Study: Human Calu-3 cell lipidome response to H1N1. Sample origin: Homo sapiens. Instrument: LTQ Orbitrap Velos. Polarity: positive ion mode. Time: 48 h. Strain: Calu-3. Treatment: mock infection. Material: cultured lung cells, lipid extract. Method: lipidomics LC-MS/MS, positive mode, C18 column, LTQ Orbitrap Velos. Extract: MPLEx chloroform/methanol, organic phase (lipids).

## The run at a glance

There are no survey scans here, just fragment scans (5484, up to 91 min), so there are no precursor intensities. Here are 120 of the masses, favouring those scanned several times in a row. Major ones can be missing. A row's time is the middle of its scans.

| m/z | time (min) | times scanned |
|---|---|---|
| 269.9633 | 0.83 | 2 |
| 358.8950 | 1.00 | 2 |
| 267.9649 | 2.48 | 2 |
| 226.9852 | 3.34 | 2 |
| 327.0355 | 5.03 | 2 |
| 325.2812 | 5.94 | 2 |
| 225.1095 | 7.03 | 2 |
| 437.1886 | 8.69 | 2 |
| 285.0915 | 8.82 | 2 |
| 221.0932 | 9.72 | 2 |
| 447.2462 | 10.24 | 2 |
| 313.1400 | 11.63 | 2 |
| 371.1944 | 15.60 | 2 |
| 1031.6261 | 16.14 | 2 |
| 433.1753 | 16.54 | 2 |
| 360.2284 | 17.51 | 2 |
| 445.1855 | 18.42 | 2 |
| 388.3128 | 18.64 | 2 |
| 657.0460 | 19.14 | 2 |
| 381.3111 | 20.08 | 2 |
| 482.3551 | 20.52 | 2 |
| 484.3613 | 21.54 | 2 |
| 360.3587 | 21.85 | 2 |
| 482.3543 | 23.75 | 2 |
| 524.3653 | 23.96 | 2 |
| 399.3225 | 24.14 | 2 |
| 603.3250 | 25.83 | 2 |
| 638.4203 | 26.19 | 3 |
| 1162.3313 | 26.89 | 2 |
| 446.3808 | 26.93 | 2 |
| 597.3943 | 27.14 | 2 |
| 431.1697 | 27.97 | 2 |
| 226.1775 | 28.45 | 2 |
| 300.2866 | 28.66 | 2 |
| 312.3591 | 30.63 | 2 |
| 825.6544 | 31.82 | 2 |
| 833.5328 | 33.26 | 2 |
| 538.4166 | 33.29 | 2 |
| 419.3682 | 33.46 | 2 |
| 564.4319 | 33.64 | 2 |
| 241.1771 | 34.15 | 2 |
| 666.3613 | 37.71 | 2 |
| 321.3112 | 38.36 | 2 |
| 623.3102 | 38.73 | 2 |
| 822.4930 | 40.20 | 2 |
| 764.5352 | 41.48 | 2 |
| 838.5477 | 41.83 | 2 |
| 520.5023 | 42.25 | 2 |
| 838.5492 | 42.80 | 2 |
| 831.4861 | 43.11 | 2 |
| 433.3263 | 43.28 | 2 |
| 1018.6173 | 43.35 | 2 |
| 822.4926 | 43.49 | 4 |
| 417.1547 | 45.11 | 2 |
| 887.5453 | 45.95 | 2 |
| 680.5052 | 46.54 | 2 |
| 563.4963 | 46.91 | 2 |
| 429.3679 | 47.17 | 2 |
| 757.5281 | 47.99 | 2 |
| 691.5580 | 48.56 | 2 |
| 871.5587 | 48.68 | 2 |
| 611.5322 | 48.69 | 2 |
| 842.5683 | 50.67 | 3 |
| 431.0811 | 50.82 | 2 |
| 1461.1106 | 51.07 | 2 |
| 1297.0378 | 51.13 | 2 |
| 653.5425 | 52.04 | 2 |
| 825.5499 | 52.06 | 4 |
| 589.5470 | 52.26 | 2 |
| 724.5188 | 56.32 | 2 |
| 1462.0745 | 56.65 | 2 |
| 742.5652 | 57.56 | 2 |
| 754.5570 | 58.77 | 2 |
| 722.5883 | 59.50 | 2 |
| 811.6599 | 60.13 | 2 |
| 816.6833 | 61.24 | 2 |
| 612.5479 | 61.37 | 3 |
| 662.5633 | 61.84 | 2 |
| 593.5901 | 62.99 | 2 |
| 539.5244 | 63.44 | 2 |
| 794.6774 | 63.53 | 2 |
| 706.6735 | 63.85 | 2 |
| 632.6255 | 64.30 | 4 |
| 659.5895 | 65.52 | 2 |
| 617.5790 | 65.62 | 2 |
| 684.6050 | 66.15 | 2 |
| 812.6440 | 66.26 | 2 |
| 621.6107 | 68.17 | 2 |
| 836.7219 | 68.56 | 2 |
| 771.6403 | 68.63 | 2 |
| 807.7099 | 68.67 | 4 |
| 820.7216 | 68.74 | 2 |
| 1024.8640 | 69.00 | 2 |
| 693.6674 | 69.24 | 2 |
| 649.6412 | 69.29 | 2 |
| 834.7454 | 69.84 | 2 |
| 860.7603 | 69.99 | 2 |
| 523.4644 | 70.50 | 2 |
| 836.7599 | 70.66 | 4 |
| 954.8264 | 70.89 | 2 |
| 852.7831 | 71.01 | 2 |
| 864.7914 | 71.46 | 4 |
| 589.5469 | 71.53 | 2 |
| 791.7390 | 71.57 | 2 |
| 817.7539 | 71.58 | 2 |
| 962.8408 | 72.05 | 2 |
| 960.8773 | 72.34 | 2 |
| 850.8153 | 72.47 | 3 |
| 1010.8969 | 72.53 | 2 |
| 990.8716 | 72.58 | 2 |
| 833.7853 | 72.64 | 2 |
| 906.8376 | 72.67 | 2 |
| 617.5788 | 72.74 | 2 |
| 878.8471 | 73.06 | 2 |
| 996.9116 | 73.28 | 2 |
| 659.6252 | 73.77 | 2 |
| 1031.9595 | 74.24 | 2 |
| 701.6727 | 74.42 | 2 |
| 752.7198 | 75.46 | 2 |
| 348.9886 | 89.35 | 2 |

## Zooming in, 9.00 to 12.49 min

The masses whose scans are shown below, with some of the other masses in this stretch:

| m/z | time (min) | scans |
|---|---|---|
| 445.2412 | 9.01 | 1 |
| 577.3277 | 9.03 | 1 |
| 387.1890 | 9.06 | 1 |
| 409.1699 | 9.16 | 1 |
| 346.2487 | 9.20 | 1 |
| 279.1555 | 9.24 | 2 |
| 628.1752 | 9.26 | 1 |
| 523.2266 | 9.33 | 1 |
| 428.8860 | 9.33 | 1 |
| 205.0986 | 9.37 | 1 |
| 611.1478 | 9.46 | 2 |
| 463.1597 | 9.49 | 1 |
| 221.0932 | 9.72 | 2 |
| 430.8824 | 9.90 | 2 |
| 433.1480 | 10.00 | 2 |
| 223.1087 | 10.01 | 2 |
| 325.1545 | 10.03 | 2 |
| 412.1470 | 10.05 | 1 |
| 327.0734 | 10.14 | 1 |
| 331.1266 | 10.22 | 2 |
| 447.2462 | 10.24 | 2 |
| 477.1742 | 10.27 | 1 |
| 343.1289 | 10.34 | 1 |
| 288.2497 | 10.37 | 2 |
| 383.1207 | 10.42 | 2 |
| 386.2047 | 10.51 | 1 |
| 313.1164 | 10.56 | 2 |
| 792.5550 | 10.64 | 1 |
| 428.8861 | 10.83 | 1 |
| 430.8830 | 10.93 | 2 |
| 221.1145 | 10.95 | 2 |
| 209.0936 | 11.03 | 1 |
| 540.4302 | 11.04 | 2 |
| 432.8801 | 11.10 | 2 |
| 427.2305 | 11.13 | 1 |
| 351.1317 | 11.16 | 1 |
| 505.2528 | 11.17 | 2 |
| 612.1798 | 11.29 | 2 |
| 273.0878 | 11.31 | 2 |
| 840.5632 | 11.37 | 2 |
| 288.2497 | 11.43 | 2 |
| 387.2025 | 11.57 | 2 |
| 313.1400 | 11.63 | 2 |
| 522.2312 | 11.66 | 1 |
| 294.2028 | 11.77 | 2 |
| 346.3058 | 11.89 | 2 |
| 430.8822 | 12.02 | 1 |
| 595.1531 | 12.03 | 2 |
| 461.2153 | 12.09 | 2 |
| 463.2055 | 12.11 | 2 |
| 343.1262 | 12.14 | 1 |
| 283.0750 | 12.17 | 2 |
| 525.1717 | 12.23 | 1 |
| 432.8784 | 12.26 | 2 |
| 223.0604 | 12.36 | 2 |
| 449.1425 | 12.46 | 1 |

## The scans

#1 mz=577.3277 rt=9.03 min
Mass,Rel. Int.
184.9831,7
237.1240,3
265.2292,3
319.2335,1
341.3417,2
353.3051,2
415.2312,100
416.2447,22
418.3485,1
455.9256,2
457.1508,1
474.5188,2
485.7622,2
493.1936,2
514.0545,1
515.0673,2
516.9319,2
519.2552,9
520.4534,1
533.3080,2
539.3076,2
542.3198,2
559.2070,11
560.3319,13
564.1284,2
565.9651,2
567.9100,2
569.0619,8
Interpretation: Formula candidates: C34H45N2O6+ 0.09. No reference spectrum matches.

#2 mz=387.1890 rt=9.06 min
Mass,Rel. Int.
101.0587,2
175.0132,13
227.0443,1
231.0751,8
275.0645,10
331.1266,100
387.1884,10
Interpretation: Best ion formula, uncertain: C21H27N2O5+. A better scan would help confirm this.

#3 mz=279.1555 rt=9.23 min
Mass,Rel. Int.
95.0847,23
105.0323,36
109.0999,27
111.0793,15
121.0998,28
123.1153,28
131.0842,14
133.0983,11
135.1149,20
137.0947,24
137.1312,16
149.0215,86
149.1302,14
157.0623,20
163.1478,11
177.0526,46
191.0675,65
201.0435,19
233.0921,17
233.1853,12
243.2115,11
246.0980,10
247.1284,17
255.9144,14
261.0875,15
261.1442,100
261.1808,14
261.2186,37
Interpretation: Precursor loses H2O to 261.1442, CH4O to 247.1284, C6H10O4 to 133.0983. Small ions: 163.1478 C12H19+, 95.0847 C7H11+. Formula: undetermined. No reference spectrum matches.

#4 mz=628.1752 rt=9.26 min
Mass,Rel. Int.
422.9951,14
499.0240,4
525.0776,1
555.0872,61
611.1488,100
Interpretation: Precursor loses NH3 to 611.1488. Formula candidates: C29H30N3O13+ 0.25; C33H30N3O8S+ 0.17. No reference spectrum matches.

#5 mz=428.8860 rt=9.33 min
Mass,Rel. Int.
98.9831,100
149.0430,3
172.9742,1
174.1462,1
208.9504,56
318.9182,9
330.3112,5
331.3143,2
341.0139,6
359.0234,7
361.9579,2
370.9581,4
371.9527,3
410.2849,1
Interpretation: Reads as inorganic or metal-containing ion.

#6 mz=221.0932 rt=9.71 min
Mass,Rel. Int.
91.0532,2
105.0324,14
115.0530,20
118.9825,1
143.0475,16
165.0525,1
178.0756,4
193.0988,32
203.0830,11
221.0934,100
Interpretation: Precursor loses H2O to 203.0830, CO to 193.0988. Formula: undetermined. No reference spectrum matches.

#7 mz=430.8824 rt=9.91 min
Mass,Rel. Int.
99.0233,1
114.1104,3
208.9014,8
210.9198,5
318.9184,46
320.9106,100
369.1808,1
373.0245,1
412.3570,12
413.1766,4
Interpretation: Reads as inorganic or metal-containing ion. A better scan would help confirm this.

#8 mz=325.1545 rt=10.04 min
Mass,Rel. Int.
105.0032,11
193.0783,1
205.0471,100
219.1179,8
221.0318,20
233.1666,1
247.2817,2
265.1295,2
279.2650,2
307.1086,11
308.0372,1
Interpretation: Best ion formula, uncertain: C19H21N2O3+. A better scan would help confirm this. Much of the strong signal is not assigned to this ion.

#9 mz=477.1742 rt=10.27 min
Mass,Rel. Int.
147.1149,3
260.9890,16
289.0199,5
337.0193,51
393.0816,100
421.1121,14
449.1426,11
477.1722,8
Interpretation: Precursor loses C2H4 to 449.1426, C4H8 to 421.1121. Formula candidates: C24H29O10+ 0.44. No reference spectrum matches.

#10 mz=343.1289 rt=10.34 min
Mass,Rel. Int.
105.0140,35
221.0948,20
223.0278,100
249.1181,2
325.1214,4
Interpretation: Best ion formula, uncertain: C18H19N2O5+. A better scan would help confirm this.

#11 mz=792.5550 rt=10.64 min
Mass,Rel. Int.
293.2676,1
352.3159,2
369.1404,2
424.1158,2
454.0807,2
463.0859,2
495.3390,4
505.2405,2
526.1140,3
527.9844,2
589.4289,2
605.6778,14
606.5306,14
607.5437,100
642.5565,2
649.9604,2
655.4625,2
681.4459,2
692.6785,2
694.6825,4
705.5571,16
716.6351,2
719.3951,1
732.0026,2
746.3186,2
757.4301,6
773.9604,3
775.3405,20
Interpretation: Best ion formula, uncertain: C45H79NO8P+.
Peak formulas, by exact mass:
- 705.5571 = C43H78O5P+ loss of C2HNO3

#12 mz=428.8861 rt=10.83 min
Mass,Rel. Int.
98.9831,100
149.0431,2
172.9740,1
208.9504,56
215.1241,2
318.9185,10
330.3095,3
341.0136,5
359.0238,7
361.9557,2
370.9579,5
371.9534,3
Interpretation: Reads as inorganic or metal-containing ion.

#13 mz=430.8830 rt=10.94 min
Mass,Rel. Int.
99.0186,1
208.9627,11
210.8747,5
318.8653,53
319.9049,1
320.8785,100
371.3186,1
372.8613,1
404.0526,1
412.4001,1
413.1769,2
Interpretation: Reads as inorganic or metal-containing ion.

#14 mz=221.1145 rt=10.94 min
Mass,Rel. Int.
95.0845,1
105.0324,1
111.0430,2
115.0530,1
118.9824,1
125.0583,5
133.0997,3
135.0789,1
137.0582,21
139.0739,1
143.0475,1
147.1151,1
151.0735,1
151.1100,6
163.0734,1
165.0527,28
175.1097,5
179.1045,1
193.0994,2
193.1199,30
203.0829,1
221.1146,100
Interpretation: Precursor loses CO to 193.1199, CH2O2 to 175.1097, C4H8 to 165.0527. Formula: undetermined. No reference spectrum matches.

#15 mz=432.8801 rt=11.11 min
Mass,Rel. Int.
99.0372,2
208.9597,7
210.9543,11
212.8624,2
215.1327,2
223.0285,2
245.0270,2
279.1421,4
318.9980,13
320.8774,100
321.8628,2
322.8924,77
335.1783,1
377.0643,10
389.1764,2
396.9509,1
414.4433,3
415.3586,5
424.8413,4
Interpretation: Reads as inorganic or metal-containing ion. A better scan would help confirm this.

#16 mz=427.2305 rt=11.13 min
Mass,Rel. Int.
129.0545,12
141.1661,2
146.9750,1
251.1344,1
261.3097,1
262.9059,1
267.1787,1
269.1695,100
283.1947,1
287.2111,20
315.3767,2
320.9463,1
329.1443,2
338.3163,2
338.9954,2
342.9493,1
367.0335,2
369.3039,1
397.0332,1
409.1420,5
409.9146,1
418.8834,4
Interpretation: Best ion formula, uncertain: C20H36NaO8+. A better scan would help confirm this. Much of the strong signal is not assigned to this ion.

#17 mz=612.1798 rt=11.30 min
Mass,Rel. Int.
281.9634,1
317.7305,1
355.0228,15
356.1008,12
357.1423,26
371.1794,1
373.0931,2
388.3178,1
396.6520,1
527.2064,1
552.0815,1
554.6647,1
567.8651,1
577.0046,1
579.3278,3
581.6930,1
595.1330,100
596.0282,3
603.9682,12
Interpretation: Reads as siloxane background ion. A better scan would help confirm this.

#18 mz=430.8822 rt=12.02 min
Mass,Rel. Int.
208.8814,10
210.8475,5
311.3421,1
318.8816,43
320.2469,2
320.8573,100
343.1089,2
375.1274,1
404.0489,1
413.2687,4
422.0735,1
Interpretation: Reads as inorganic or metal-containing ion.

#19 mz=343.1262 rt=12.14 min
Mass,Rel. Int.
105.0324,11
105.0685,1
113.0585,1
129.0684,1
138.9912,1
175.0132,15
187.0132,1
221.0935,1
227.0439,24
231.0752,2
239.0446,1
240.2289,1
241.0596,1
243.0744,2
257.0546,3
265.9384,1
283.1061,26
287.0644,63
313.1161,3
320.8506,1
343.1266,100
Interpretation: Precursor loses C4H8 to 287.0644, C2H4O2 to 283.1061. Formula: undetermined. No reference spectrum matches.

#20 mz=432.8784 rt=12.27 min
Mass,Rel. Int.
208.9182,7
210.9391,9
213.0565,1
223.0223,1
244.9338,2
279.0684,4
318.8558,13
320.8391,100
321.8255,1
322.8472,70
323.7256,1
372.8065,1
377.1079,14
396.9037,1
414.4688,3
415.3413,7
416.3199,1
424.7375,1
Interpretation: Reads as inorganic or metal-containing ion. A better scan would help confirm this.

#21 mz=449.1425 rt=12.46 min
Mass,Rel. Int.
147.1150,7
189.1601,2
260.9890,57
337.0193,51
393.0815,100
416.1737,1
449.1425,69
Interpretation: Precursor loses C4H8 to 393.0815. Formula candidates: C22H25O10+ 0.18. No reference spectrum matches.

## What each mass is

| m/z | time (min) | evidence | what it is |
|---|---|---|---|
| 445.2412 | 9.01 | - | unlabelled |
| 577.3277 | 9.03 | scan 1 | unlabelled |
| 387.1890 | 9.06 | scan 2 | tentatively C21H27N2O5+ |
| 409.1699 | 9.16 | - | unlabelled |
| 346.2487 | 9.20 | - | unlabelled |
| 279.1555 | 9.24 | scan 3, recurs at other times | unlabelled (perhaps background, or a peak's tail) |
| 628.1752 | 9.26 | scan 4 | unlabelled |
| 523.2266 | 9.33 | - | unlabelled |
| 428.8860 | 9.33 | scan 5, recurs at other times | probably an inorganic or metal-containing ion (perhaps background, or a peak's tail) |
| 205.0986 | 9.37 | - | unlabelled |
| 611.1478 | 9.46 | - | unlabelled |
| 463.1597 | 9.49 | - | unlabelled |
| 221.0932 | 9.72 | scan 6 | unlabelled |
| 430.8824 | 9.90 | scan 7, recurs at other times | probably an inorganic or metal-containing ion (perhaps background, or a peak's tail) |
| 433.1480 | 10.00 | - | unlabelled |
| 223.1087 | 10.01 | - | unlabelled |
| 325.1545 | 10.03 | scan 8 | tentatively C19H21N2O3+ (the spectrum may be mixed) |
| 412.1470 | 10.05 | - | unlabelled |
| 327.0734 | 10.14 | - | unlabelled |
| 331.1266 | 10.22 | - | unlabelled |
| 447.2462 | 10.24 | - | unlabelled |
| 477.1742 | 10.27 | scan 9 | unlabelled |
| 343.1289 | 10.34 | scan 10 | tentatively C18H19N2O5+ |
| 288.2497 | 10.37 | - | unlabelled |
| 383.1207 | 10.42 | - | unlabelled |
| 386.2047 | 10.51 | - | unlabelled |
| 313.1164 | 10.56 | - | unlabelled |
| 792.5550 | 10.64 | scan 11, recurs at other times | tentatively C45H79NO8P+ (perhaps background, or a peak's tail) |
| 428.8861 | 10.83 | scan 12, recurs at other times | probably an inorganic or metal-containing ion (perhaps background, or a peak's tail) |
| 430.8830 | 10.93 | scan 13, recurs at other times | probably an inorganic or metal-containing ion (perhaps background, or a peak's tail) |
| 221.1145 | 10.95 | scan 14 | unlabelled |
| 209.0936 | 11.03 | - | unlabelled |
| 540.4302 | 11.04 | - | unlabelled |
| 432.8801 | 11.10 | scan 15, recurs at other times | probably an inorganic or metal-containing ion (perhaps background, or a peak's tail) |
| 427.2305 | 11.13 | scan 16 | tentatively C20H36NaO8+ (the spectrum may be mixed) |
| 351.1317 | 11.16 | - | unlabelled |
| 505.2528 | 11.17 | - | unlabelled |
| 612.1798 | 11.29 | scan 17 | probably a siloxane background ion |
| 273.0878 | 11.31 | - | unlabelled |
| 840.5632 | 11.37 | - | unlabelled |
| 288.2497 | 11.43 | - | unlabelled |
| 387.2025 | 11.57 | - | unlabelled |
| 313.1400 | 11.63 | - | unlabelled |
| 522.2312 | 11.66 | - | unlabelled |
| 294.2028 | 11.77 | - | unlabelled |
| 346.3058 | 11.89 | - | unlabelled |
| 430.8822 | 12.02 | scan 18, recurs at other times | probably an inorganic or metal-containing ion (perhaps background, or a peak's tail) |
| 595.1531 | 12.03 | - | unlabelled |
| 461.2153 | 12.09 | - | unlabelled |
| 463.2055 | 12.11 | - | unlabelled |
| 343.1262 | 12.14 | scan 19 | unlabelled |
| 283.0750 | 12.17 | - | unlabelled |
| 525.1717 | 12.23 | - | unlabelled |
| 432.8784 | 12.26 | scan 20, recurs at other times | probably an inorganic or metal-containing ion (perhaps background, or a peak's tail) |
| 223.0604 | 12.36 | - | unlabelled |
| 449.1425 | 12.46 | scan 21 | unlabelled |